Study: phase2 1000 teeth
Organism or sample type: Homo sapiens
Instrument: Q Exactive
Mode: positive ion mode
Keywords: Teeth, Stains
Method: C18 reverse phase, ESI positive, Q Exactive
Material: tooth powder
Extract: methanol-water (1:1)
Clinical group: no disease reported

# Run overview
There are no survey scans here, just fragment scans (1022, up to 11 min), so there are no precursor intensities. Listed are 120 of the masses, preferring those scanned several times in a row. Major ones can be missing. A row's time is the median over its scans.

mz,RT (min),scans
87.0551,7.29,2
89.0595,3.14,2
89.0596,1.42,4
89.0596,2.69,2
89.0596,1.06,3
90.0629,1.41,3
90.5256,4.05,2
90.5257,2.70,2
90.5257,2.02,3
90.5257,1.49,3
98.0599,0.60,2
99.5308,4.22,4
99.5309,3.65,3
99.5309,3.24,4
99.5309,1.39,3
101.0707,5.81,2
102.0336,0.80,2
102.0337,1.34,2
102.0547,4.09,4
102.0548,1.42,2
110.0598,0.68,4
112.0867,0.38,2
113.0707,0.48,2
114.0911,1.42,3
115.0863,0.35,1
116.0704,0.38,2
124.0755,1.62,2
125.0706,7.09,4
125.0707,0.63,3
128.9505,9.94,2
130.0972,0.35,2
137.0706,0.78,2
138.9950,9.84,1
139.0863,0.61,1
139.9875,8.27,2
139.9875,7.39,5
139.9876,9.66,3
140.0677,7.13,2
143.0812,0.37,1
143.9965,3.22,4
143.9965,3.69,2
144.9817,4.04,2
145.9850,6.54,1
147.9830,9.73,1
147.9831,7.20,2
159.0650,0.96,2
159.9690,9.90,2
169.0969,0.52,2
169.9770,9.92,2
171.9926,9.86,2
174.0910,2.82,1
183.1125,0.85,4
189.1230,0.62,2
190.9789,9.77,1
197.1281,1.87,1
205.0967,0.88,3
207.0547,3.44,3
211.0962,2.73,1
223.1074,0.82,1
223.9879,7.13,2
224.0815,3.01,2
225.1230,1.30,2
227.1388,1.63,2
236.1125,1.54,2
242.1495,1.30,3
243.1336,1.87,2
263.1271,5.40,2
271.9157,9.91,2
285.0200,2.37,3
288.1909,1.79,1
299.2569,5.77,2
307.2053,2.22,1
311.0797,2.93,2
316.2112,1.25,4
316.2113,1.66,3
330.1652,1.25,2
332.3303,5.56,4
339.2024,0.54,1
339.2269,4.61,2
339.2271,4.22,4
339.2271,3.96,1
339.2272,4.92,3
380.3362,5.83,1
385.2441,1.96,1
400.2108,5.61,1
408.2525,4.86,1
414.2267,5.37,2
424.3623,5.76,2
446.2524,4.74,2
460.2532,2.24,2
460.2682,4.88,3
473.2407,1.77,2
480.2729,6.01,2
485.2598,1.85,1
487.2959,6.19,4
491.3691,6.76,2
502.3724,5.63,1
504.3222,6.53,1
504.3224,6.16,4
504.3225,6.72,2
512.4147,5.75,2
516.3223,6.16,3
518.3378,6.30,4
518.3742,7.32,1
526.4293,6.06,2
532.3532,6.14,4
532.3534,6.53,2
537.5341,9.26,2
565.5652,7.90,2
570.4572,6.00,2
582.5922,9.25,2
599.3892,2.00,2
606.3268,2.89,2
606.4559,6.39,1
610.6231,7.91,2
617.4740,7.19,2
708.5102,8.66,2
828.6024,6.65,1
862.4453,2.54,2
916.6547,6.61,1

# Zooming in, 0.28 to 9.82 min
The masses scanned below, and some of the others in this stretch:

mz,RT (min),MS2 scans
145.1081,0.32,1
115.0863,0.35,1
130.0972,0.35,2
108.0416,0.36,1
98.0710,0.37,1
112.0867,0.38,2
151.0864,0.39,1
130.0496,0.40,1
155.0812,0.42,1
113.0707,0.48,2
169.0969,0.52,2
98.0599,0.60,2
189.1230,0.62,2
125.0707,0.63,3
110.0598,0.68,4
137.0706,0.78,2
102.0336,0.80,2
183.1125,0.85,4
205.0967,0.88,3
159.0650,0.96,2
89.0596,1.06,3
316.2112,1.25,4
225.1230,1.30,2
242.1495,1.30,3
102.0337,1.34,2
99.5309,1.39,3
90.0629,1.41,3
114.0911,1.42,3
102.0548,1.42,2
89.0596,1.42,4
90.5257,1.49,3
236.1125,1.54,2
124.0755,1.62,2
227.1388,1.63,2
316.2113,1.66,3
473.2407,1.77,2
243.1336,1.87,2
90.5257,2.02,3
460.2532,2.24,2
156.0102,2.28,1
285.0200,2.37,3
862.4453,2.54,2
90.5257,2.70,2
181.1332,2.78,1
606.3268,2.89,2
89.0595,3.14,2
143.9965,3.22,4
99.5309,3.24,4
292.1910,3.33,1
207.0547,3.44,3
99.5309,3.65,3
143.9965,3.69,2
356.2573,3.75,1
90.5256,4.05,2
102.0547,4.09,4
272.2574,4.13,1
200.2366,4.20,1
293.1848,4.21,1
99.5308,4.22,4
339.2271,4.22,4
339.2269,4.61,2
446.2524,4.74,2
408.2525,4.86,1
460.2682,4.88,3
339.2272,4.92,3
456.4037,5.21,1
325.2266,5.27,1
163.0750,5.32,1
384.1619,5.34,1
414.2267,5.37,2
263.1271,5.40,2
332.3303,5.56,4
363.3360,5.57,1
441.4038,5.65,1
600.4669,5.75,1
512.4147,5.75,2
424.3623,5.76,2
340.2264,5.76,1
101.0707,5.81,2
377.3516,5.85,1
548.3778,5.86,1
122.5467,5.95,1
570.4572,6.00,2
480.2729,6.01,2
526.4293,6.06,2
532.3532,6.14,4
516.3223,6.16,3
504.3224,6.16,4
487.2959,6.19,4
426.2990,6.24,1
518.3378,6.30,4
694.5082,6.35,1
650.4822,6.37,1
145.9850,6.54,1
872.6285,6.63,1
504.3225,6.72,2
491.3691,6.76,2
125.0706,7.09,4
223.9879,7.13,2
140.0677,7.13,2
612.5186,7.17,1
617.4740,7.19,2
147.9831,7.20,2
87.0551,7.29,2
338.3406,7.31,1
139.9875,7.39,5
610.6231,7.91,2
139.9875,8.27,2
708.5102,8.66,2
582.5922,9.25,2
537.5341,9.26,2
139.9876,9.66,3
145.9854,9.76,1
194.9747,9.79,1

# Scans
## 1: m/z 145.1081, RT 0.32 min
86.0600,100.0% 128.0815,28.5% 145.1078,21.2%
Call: Likely 4-guanidinobutanamide, NC(=O)CCCN=C(N)N (C5H12N4O, [M+H]+). (p = 0.86). Likely class: Carboxylic acids and derivatives.
Assigned peaks: m/z 86.0600 C4H8NO+ loss of CH5N3; m/z 128.0815 C5H10N3O+ loss of NH3; m/z 145.1078 C5H13N4O+ (precursor)
Possible structures for C5H12N4O [M+H]+ (probability): 4-guanidinobutanamide, NC(=O)CCCN=C(N)N (86%); 4-(hydrazinylmethylideneamino)butanamide, NN=CNCCCC(N)=O (4%); not listed (10%)

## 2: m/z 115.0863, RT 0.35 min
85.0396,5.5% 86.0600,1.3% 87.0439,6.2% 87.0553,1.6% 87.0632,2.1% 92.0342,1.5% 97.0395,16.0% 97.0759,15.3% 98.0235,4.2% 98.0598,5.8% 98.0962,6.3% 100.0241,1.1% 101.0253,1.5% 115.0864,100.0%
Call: Ion C5H11N2O+, likely [M+H]+ of C5H10N2O; structure open.

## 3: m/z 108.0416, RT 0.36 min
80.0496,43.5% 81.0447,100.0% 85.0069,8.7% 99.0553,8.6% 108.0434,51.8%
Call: No confident match or formula.

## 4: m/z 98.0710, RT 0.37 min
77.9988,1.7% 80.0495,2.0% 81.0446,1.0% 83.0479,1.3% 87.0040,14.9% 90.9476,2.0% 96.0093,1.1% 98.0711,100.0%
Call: Ion formula C4H8N3+; adduct and structure open. This scan alone may not settle the call.

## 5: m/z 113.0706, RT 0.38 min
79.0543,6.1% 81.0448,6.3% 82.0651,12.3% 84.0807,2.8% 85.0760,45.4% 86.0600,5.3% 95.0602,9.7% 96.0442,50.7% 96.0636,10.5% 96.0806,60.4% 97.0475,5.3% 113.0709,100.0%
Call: Ion C5H9N2O+, likely [M+H]+ of C5H8N2O; structure open. (p = 0.89).
Assigned peaks: m/z 81.0448 C4H5N2+ loss of CH4O; m/z 85.0760 C4H9N2+ loss of CO; m/z 86.0600 C4H8NO+ loss of HCN; m/z 95.0602 C5H7N2+ loss of H2O; m/z 96.0442 C5H6NO+ loss of NH3; m/z 113.0709 C5H9N2O+ (precursor)
Possible structures for C5H8N2O [M+H]+ (probability): 5-imino-1-methylpyrrolidin-2-one, CN1C(=N)CCC1=O (4%); 3-iminopiperidin-2-one, N=C1CCCNC1=O (4%); 6-Methyl-2,3,4,5-tetrahydropyridazin-3-one, CC1=NNC(=O)CC1 (3%); not listed (89%)

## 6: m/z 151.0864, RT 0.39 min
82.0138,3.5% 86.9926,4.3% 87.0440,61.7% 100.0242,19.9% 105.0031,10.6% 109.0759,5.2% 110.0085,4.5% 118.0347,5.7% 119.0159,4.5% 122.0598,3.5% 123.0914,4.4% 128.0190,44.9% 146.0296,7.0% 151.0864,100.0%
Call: Ion formula C8H11N2O+; adduct and structure open. This scan alone may not settle the call. Much of the strong signal is not assigned to this ion.

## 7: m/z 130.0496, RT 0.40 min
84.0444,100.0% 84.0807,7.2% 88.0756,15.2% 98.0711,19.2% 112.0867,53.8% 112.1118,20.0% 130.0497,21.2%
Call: Likely Pyroglutamic acid, O=C1CCC(C(=O)O)N1 (C5H7NO3, [M+H]+).

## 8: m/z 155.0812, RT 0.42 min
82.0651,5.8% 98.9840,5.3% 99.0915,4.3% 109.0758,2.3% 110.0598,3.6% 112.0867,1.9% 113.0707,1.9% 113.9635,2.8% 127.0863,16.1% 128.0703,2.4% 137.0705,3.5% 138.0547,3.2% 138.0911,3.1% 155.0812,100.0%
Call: Likely Cyclo-prolylglycine, O=C1NCC(=O)N2CCCC12 or a close isomer (C7H10N2O2, [M+H]+). (p = 0.82). Likely class: Carboxylic acids and derivatives.
Assigned peaks: m/z 82.0651 C5H8N+ loss of C2H3NO2; m/z 99.0915 C5H11N2+ loss of C2O2; m/z 109.0758 C6H9N2+ loss of CH2O2; m/z 110.0598 C6H8NO+ loss of CH3NO; m/z 113.0707 C5H9N2O+ loss of C2H2O; m/z 127.0863 C6H11N2O+ loss of CO; m/z 128.0703 C6H10NO2+ loss of HCN; m/z 137.0705 C7H9N2O+ loss of H2O; m/z 138.0547 C7H8NO2+ loss of NH3; m/z 155.0812 C7H11N2O2+ (precursor)

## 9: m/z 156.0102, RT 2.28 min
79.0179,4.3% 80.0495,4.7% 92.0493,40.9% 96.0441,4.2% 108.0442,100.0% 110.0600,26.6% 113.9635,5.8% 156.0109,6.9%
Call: Ion C6H6NO2S+, likely [M+H]+ of C6H5NO2S; structure open. (p = 0.84).
Assigned peaks: m/z 79.0179 C5H3O+ loss of CH3NOS; m/z 80.0495 C5H6N+ loss of CO2S; m/z 92.0493 C6H6N+ loss of O2S; m/z 96.0441 C5H6NO+ loss of COS; m/z 108.0442 C6H6NO+ loss of OS; m/z 113.9635 C3NO2S+ loss of C3H6; m/z 156.0109 C6H6NO2S+ (precursor)

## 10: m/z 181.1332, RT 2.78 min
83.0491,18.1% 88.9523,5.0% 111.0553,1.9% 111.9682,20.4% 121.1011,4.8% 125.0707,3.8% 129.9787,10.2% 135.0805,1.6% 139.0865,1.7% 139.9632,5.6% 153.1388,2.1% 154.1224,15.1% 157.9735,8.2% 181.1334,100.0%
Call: Ion C10H17N2O+, likely [M+H]+ of C10H16N2O; structure open.

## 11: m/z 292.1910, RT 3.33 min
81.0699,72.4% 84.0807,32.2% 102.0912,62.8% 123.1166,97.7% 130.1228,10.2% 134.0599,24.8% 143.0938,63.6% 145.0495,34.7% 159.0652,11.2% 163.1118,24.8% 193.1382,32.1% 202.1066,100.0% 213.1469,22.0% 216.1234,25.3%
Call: Ion formula probably C17H26NO3+. This scan alone may not settle the call. (p = 0.56).
Assigned peaks: m/z 81.0699 C6H9+; m/z 84.0807 C5H10N+; m/z 102.0912 C5H12NO+ loss of C12H14O2; m/z 123.1166 C9H15+ loss of C8H11NO3; m/z 130.1228 C7H16NO+ loss of C10H10O2; m/z 134.0599 C8H8NO+ loss of C9H18O2; m/z 163.1118 C11H15O+ loss of C6H11NO2
Possible structures for C17H25NO3 [M+H]+ (probability): 9-oxo-9-(2-phenylethylamino)nonanoic acid, O=C(O)CCCCCCCC(=O)NCCc1ccccc1 (in silico) (11%); 9-hydroxy-8-oxo-N-(2-phenylethyl)nonanamide, O=C(CO)CCCCCCC(=O)NCCc1ccccc1 (3%); not listed (86%)

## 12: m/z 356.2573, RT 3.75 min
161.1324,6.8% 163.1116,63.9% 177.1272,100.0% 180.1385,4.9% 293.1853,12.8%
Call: Ion formula probably C23H34NO2+. (p = 0.87).
Assigned peaks: m/z 161.1324 C12H17+ loss of C11H17NO2; m/z 163.1116 C11H15O+ loss of C12H19NO; m/z 177.1272 C12H17O+ loss of C11H17NO; m/z 180.1385 C11H18NO+ loss of C12H16O

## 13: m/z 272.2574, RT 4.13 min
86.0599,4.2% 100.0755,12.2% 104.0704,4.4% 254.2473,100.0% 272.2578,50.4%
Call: Ion C16H34NO2+, likely [M+H]+ of C16H33NO2; structure open. (p = 0.79).
Assigned peaks: m/z 86.0599 C4H8NO+ loss of C12H26O; m/z 100.0755 C5H10NO+ loss of C11H24O; m/z 104.0704 C4H10NO2+ loss of C12H24; m/z 254.2473 C16H32NO+ loss of H2O; m/z 272.2578 C16H34NO2+ (precursor)
Possible structures for C16H33NO2 [M+H]+ (probability): CCCCCCCCCCCCN1CCOC(O)C1 (in silico) (11%); not listed (89%)

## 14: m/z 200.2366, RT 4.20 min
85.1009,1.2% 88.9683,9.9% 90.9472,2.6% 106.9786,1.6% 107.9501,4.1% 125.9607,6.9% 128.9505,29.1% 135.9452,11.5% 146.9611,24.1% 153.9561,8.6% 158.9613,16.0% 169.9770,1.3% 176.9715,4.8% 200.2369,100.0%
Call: Ion formula probably C13H30N+. The call may need more than this one scan.

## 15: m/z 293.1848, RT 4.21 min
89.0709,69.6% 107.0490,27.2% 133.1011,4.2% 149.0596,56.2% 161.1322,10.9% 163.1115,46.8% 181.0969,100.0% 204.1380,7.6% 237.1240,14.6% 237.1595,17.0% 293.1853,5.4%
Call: Ion formula C16H25N2O3+; adduct and structure open. (p = 0.96). Likely class: Benzene and substituted derivatives.
Assigned peaks: m/z 89.0709 C3H9N2O+; m/z 107.0490 C7H7O+ loss of C9H18N2O2; m/z 133.1011 C10H13+ loss of C6H12N2O3; m/z 149.0596 C9H9O2+ loss of C7H16N2O; m/z 161.1322 C12H17+ loss of C4H8N2O3; m/z 163.1115 C11H15O+ loss of C5H10N2O2; m/z 181.0969 C9H13N2O2+ loss of C7H12O; m/z 204.1380 C13H18NO+ loss of C3H7NO2; m/z 237.1240 C12H17N2O3+ loss of C4H8; m/z 237.1595 C13H21N2O2+ loss of C3H4O; m/z 293.1853 C16H25N2O3+ (precursor)

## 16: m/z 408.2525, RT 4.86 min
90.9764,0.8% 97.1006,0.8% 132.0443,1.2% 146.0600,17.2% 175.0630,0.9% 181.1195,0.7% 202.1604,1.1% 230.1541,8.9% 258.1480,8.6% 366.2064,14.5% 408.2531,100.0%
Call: Ion C26H34NO3+, likely [M+H]+ of C26H33NO3; structure open. (p = 0.88).
Assigned peaks: m/z 97.1006 C7H13+; m/z 132.0443 C8H6NO+; m/z 146.0600 C9H8NO+; m/z 230.1541 C15H20NO+ loss of C11H14O2; m/z 258.1480 C16H20NO2+ loss of C10H14O; m/z 366.2064 C23H28NO3+ loss of C3H6; m/z 408.2531 C26H34NO3+ (precursor)

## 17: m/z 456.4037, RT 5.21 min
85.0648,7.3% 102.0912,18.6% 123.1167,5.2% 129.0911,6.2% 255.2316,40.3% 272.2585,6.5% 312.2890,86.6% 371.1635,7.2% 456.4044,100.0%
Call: Ion formula C27H54NO4+; adduct and structure open. (p = 0.99). Likely class: Fatty Acyls.
Assigned peaks: m/z 85.0648 C5H9O+; m/z 102.0912 C5H12NO+; m/z 123.1167 C9H15+; m/z 129.0911 C7H13O2+; m/z 255.2316 C16H31O2+; m/z 272.2585 C16H34NO2+ loss of C11H20O2; m/z 312.2890 C19H38NO2+ loss of C8H16O2; m/z 456.4044 C27H54NO4+ (precursor)

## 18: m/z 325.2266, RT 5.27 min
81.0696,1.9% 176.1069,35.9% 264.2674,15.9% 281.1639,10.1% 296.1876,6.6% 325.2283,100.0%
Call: Ion formula C21H29N2O+; adduct and structure open. (p = 0.98). Likely class: Benzene and substituted derivatives.
Assigned peaks: m/z 81.0696 C6H9+; m/z 176.1069 C11H14NO+ loss of C10H15N; m/z 281.1639 C18H21N2O+ loss of C3H8; m/z 296.1876 C19H24N2O+•; m/z 325.2283 C21H29N2O+ (precursor)

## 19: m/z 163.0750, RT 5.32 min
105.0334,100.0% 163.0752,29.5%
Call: Ion C10H11O2+, likely [M+H]+ of C10H10O2; structure open. (p = 0.85).
Assigned peaks: m/z 105.0334 C7H5O+ loss of C3H6O; m/z 163.0752 C10H11O2+ (precursor)
Possible structures for C10H10O2 [M+H]+ (probability): Allyl benzoate, C=CCOC(=O)c1ccccc1 (34%); 1-hexa-1,3,5-triynoxybutan-2-ol, C#CC#CC#COCC(O)CC (15%); Benzoylacetone, CC(=O)CC(=O)c1ccccc1 (14%); not listed (37%)

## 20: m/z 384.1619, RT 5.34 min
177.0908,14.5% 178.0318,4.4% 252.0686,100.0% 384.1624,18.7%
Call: Ion C22H26NO3S+, likely [M+H]+ of C22H25NO3S; structure open. (p = 0.92).
Assigned peaks: m/z 177.0908 C11H13O2+; m/z 178.0318 C9H8NOS+; m/z 252.0686 C12H14NO3S+ loss of C10H12; m/z 384.1624 C22H26NO3S+ (precursor)

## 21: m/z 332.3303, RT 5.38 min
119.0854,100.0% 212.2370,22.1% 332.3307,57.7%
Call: Ion formula C23H42N+; adduct and structure open. (p = 1.00). Likely class: Benzene and substituted derivatives.
Assigned peaks: m/z 119.0854 C9H11+; m/z 212.2370 C14H30N+ loss of C9H12; m/z 332.3307 C23H42N+ (precursor)

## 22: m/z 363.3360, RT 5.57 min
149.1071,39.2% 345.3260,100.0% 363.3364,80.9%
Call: Ion C23H43N2O+, likely [M+H]+ of C23H42N2O; structure open. (p = 0.95).
Assigned peaks: m/z 149.1071 C9H13N2+; m/z 345.3260 C23H41N2+ loss of H2O; m/z 363.3364 C23H43N2O+ (precursor)

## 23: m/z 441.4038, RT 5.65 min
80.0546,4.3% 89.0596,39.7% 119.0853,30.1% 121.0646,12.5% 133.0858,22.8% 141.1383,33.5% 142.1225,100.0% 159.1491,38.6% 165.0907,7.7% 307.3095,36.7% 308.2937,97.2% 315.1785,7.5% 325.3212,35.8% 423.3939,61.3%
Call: [M+H]+ of C26H52N2O3; a weak lead is N-[2-(hexanoylamino)ethyl]-12-hydroxyoctadecanamide, CCCCCCC(O)CCCCCCCCCCC(=O)NCCNC(=O)CCCCC or something close to it. (p = 0.63). Likely class: Fatty Acyls.
Assigned peaks: m/z 119.0853 C9H11+; m/z 121.0646 C8H9O+; m/z 141.1383 C8H17N2+; m/z 142.1225 C8H16NO+; m/z 159.1491 C8H19N2O+; m/z 165.0907 C10H13O2+; m/z 307.3095 C20H39N2+ loss of C6H14O3; m/z 308.2937 C20H38NO+ loss of C6H15NO2; m/z 325.3212 C20H41N2O+ loss of C6H12O2; m/z 423.3939 C26H51N2O2+ loss of H2O

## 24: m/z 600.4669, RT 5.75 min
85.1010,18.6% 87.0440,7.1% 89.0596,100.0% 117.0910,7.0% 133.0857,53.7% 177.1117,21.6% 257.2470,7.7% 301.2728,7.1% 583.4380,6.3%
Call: Polidocanol, C30H62O10, [M+NH4]+, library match (level 2). SMILES CCCCCCCCCCCCOCCOCCOCCOCCOCCOCCOCCOCCOCCO Chain isomers are possible.
Assigned peaks: m/z 85.1010 C6H13+; m/z 89.0596 C4H9O2+; m/z 117.0910 C6H13O2+; m/z 133.0857 C6H13O3+; m/z 177.1117 C8H17O4+; m/z 257.2470 C16H33O2+; m/z 301.2728 C18H37O3+; m/z 583.4380 C30H63O10+ loss of NH3

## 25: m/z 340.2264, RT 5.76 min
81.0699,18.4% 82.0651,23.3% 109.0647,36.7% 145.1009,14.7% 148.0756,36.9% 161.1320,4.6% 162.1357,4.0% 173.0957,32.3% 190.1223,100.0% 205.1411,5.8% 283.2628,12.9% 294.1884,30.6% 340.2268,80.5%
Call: Ion formula probably C22H30NO2+. (p = 0.82).
Assigned peaks: m/z 81.0699 C6H9+; m/z 82.0651 C5H8N+; m/z 109.0647 C7H9O+; m/z 145.1009 C11H13+ loss of C11H17NO2; m/z 148.0756 C9H10NO+ loss of C13H20O; m/z 161.1320 C12H17+ loss of C10H13NO2; m/z 173.0957 C12H13O+ loss of C10H17NO; m/z 190.1223 C12H16NO+ loss of C10H14O; m/z 340.2268 C22H30NO2+ (precursor)

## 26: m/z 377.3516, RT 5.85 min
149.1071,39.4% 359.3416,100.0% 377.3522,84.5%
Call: Ion C24H45N2O+, likely [M+H]+ of C24H44N2O; structure open. (p = 0.92).
Assigned peaks: m/z 149.1071 C9H13N2+; m/z 359.3416 C24H43N2+ loss of H2O; m/z 377.3522 C24H45N2O+ (precursor)

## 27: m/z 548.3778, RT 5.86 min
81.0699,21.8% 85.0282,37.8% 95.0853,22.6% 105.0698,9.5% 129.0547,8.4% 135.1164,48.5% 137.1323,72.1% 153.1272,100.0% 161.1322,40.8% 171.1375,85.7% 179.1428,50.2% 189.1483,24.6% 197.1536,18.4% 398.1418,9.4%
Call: Ion C28H54NO9+, likely [M+NH4]+ of C28H50O9; structure open. (p = 0.99). Likely class: Fatty Acyls.
Assigned peaks: m/z 81.0699 C6H9+; m/z 85.0282 C4H5O2+; m/z 95.0853 C7H11+; m/z 105.0698 C8H9+; m/z 129.0547 C6H9O3+; m/z 135.1164 C10H15+; m/z 137.1323 C10H17+; m/z 153.1272 C10H17O+; m/z 161.1322 C12H17+; m/z 171.1375 C10H19O2+; m/z 179.1428 C12H19O+; m/z 189.1483 C10H21O3+; m/z 197.1536 C12H21O2+
Possible structures for C28H50O9 [M+NH4]+ (probability): CCCCCCC=CCC(CC(=O)OC(CCCCCCC)CC(=O)O)OC1OC(C)C(O)C(O)C1O (29%); CCCCCCC=CCC(CC(=O)O)OC(=O)CC(CCCCCCC)OC1OC(C)C(O)C(O)C1O (in silico) (4%); not listed (67%)

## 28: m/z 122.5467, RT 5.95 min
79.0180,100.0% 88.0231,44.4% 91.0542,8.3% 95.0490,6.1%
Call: Not annotated.

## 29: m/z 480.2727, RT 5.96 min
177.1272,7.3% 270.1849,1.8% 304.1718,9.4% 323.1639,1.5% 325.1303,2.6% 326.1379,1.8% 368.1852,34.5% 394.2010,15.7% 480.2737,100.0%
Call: Ion formula probably C29H38NO5+. Another ion of the same compound would help confirm this. (p = 0.50).
Assigned peaks: m/z 177.1272 C12H17O+; m/z 270.1849 C18H24NO+; m/z 323.1639 C21H23O3+ loss of C8H15NO2; m/z 326.1379 C19H20NO4+ loss of C10H18O; m/z 368.1852 C22H26NO4+ loss of C7H12O; m/z 394.2010 C24H28NO4+ loss of C5H10O; m/z 480.2737 C29H38NO5+ (precursor)

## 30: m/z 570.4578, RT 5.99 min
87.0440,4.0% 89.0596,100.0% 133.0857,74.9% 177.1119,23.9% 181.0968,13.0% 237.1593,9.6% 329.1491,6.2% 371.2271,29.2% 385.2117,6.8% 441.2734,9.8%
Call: Ion C29H64NO9+, likely [M+NH4]+ of C29H60O9; structure open. (p = 0.94).
Assigned peaks: m/z 87.0440 C4H7O2+; m/z 89.0596 C4H9O2+; m/z 133.0857 C6H13O3+; m/z 177.1119 C8H17O4+; m/z 371.2271 C16H35O9+ loss of C13H29N
Possible structures for C29H60O9 [M+NH4]+ (probability): CCCCCCCCCCCC(C)OCCOCCOCCOCCOCCOCCOCCOCCO (26%); CCCCCCCCCCCCCOCCOCCOCCOCCOCCOCCOCCOCCO (14%); CCCCCCCCCCC(CC)OCCOCCOCCOCCOCCOCCOCCOCCO (in silico) (4%); CCCCCCC(CCCCCC)OCCOCCOCCOCCOCCOCCOCCOCCO (in silico) (3%); not listed (53%)

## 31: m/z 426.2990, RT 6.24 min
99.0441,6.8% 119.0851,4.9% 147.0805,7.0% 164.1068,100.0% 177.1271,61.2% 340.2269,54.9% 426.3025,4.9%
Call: Ion formula C27H40NO3+; adduct and structure open. (p = 0.96). Likely class: Benzene and substituted derivatives.
Assigned peaks: m/z 99.0441 C5H7O2+; m/z 119.0851 C9H11+; m/z 147.0805 C10H11O+; m/z 164.1068 C10H14NO+; m/z 177.1271 C12H17O+; m/z 340.2269 C22H30NO2+ loss of C5H10O; m/z 426.3025 C27H40NO3+ (precursor)

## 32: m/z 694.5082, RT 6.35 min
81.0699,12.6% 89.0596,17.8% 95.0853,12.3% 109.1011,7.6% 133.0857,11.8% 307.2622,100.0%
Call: Ion C36H72NO11+, likely [M+NH4]+ of C36H68O11; structure open. (p = 0.93).
Assigned peaks: m/z 81.0699 C6H9+; m/z 89.0596 C4H9O2+; m/z 95.0853 C7H11+; m/z 109.1011 C8H13+; m/z 133.0857 C6H13O3+; m/z 307.2622 C20H35O2+
Possible structures for C36H68O11 [M+NH4]+ (probability): CCCCCC=CCC=CCCCCCCCC(=O)OCCOCCOCCOCCOCCOCCOCCOCCOCCO (in silico) (22%); not listed (78%)

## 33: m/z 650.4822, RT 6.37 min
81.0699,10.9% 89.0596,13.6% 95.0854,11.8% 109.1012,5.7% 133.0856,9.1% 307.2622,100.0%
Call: Ion C34H68NO10+, likely [M+NH4]+ of C34H64O10; structure open. (p = 0.94).
Assigned peaks: m/z 81.0699 C6H9+; m/z 95.0854 C7H11+; m/z 109.1012 C8H13+; m/z 307.2622 C20H35O2+
Possible structures for C34H64O10 [M+NH4]+ (probability): CCCCCC=CCC=CCCCCCCCC(=O)OCCOCCOCCOCCOCCOCCOCCOCCO (in silico) (19%); not listed (81%)

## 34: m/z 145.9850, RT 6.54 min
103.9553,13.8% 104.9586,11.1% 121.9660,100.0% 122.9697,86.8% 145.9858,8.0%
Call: Likely inorganic or metal-containing ion. (p = 0.80)

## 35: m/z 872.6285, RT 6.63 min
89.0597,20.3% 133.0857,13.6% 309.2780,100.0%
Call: Ion C44H90NO15+, likely [M+NH4]+ of C44H86O15; structure open. (p = 0.93).
Assigned peaks: m/z 89.0597 C4H9O2+; m/z 133.0857 C6H13O3+; m/z 309.2780 C20H37O2+
Possible structures for C44H86O15 [M+NH4]+ (probability): CCCCCCCCC=CCCCCCCCC(=O)OCCOCCOCCOCCOCCOCCOCCOCCOCCOCCOCCOCCOCCO (in silico) (20%); not listed (80%)

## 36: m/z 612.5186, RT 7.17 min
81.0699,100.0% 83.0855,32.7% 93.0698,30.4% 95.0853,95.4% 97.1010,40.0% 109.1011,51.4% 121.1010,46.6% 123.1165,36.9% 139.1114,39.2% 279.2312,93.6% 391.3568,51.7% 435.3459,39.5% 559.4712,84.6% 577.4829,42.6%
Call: Ion C36H70NO6+, likely [M+NH4]+ of C36H66O6; structure open. (p = 0.92).
Assigned peaks: m/z 81.0699 C6H9+; m/z 83.0855 C6H11+; m/z 93.0698 C7H9+; m/z 95.0853 C7H11+; m/z 97.1010 C7H13+; m/z 109.1011 C8H13+; m/z 121.1010 C9H13+; m/z 123.1165 C9H15+; m/z 139.1114 C9H15O+; m/z 279.2312 C18H31O2+; m/z 391.3568 C26H47O2+; m/z 559.4712 C36H63O4+ loss of 2 H2O + NH3; m/z 577.4829 C36H65O5+ loss of H2O + NH3

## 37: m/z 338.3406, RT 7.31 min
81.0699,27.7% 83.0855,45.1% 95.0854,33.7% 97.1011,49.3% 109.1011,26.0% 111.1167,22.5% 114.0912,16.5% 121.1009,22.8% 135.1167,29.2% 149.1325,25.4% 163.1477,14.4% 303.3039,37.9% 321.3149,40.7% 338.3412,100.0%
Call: Ion C22H44NO+, likely [M+H]+ of C22H43NO; structure open. (p = 0.96). Likely class: Fatty Acyls.
Assigned peaks: m/z 81.0699 C6H9+; m/z 83.0855 C6H11+; m/z 95.0854 C7H11+; m/z 97.1011 C7H13+; m/z 109.1011 C8H13+; m/z 111.1167 C8H15+; m/z 114.0912 C6H12NO+; m/z 121.1009 C9H13+; m/z 135.1167 C10H15+; m/z 149.1325 C11H17+; m/z 163.1477 C12H19+; m/z 303.3039 C22H39+ loss of H2O + NH3; m/z 321.3149 C22H41O+ loss of NH3; m/z 338.3412 C22H44NO+ (precursor)

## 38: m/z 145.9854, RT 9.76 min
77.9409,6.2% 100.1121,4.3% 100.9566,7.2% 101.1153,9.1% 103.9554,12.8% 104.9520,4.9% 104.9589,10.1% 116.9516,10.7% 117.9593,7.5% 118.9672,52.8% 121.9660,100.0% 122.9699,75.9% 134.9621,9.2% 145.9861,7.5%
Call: Likely inorganic or metal-containing ion. (p = 0.80)

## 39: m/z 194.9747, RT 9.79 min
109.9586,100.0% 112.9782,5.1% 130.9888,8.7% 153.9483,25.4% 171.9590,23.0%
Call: Likely inorganic or metal-containing ion. (p = 0.80)

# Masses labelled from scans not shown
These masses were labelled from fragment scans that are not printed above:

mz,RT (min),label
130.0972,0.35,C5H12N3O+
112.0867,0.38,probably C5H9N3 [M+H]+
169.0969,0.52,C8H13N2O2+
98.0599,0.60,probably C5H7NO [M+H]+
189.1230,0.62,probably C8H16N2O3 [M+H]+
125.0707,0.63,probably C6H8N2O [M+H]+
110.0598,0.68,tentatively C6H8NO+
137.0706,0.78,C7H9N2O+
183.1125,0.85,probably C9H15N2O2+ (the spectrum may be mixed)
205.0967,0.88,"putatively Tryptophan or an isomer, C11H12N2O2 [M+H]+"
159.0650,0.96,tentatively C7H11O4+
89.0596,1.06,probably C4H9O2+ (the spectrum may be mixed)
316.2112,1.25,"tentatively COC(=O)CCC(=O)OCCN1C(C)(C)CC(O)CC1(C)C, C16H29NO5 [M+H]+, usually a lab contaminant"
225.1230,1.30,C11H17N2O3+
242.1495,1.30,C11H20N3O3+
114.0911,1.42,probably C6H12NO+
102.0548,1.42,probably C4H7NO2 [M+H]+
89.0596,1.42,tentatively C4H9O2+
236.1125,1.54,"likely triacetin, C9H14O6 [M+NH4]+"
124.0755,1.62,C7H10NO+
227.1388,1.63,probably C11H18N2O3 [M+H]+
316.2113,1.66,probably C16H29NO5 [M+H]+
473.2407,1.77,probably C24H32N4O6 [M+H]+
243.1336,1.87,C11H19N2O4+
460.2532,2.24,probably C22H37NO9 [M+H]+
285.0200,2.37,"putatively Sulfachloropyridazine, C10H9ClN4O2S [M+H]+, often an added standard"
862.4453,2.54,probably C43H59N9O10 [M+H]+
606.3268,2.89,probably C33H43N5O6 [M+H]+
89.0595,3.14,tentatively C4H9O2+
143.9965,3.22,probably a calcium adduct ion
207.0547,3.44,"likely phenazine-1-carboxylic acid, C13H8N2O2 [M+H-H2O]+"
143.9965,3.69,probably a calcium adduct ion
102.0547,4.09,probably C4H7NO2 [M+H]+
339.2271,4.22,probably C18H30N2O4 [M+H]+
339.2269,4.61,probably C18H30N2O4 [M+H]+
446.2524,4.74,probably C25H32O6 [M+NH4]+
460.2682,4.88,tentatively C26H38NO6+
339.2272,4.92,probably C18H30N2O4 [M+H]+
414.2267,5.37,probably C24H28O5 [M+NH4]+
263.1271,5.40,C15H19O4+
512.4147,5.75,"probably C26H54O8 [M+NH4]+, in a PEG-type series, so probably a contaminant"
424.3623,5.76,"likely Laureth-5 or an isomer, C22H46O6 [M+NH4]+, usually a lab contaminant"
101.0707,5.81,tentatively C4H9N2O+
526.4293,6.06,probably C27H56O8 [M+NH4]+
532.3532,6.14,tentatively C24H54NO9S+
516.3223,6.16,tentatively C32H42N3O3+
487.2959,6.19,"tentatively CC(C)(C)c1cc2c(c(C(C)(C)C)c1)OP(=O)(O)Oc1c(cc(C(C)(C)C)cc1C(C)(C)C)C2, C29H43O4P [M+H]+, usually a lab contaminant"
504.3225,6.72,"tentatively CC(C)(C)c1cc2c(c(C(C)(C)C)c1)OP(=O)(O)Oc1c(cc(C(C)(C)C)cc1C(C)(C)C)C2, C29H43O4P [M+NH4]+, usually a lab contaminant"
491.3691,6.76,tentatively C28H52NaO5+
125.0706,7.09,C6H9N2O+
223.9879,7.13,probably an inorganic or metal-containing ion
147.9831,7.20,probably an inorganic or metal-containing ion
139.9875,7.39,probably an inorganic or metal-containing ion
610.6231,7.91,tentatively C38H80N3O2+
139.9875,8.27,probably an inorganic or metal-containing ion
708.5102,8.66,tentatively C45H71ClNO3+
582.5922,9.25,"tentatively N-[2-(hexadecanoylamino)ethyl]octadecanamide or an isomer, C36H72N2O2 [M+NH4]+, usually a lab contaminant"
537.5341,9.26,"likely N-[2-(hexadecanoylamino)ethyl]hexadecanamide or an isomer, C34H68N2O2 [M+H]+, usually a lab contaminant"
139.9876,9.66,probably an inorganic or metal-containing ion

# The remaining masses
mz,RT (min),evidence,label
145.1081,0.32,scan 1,"likely 4-guanidinobutanamide, C5H12N4O [M+H]+"
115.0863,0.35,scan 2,probably C5H10N2O [M+H]+
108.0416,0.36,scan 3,not assigned
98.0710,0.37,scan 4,probably C4H8N3+
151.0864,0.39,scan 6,probably C8H11N2O+ (the spectrum may be mixed)
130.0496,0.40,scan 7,"likely Pyroglutamic acid, C5H7NO3 [M+H]+"
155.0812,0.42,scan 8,"likely Cyclo-prolylglycine or an isomer, C7H10N2O2 [M+H]+"
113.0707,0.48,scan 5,probably C5H8N2O [M+H]+
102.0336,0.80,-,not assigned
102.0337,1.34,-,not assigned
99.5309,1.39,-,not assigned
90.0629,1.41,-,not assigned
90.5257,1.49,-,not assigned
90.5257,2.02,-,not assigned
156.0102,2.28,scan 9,probably C6H5NO2S [M+H]+
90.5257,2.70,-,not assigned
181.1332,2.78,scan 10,probably C10H16N2O [M+H]+
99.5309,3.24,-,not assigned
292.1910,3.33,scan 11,tentatively C17H26NO3+
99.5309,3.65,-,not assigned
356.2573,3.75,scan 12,tentatively C23H34NO2+
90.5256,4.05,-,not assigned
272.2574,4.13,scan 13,probably C16H33NO2 [M+H]+
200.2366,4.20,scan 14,tentatively C13H30N+
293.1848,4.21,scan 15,C16H25N2O3+
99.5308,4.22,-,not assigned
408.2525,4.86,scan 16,probably C26H33NO3 [M+H]+
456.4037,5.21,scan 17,C27H54NO4+
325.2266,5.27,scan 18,C21H29N2O+
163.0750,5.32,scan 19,probably C10H10O2 [M+H]+
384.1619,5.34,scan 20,probably C22H25NO3S [M+H]+
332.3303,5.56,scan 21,C23H42N+
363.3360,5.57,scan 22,probably C23H42N2O [M+H]+
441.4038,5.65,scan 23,"tentatively N-[2-(hexanoylamino)ethyl]-12-hydroxyoctadecanamide or an isomer, C26H52N2O3 [M+H]+"
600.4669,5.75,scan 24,"putatively Polidocanol or an isomer, C30H62O10 [M+NH4]+, usually a lab contaminant"
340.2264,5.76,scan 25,tentatively C22H30NO2+
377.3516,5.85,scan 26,probably C24H44N2O [M+H]+
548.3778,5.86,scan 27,probably C28H50O9 [M+NH4]+
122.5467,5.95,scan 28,not assigned
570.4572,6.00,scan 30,probably C29H60O9 [M+NH4]+
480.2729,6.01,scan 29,tentatively C29H38NO5+
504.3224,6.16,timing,"probably [M+NH4]+ of the molecule that gives 487.2959 (C29H43O4P), usually a lab contaminant"
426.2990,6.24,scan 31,C27H40NO3+
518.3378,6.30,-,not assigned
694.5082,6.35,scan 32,"probably C36H68O11 [M+NH4]+, in a PEG-type series, so probably a contaminant"
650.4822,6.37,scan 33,"probably C34H64O10 [M+NH4]+, in a PEG-type series, so probably a contaminant"
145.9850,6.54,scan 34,probably an inorganic or metal-containing ion
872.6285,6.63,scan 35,probably C44H86O15 [M+NH4]+
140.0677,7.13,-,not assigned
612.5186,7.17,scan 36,probably C36H66O6 [M+NH4]+
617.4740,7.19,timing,probably [M+Na]+ of the molecule that gives 612.5186 (C36H66O6)
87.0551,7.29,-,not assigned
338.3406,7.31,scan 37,probably C22H43NO [M+H]+
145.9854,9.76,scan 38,probably an inorganic or metal-containing ion
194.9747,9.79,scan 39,probably an inorganic or metal-containing ion

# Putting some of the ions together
- At 6.19 min, 2 masses probably come from one molecule, tentatively CC(C)(C)c1cc2c(c(C(C)(C)C)c1)OP(=O)(O)Oc1c(cc(C(C)(C)C)cc1C(C)(C)C)C2 (C29H43O4P), usually a lab contaminant: 487.2959 [M+H]+ and 504.3224 [M+NH4]+.
- At 7.17 min, 2 masses probably come from one molecule, C36H66O6: 612.5186 [M+NH4]+ and 617.4740 [M+Na]+.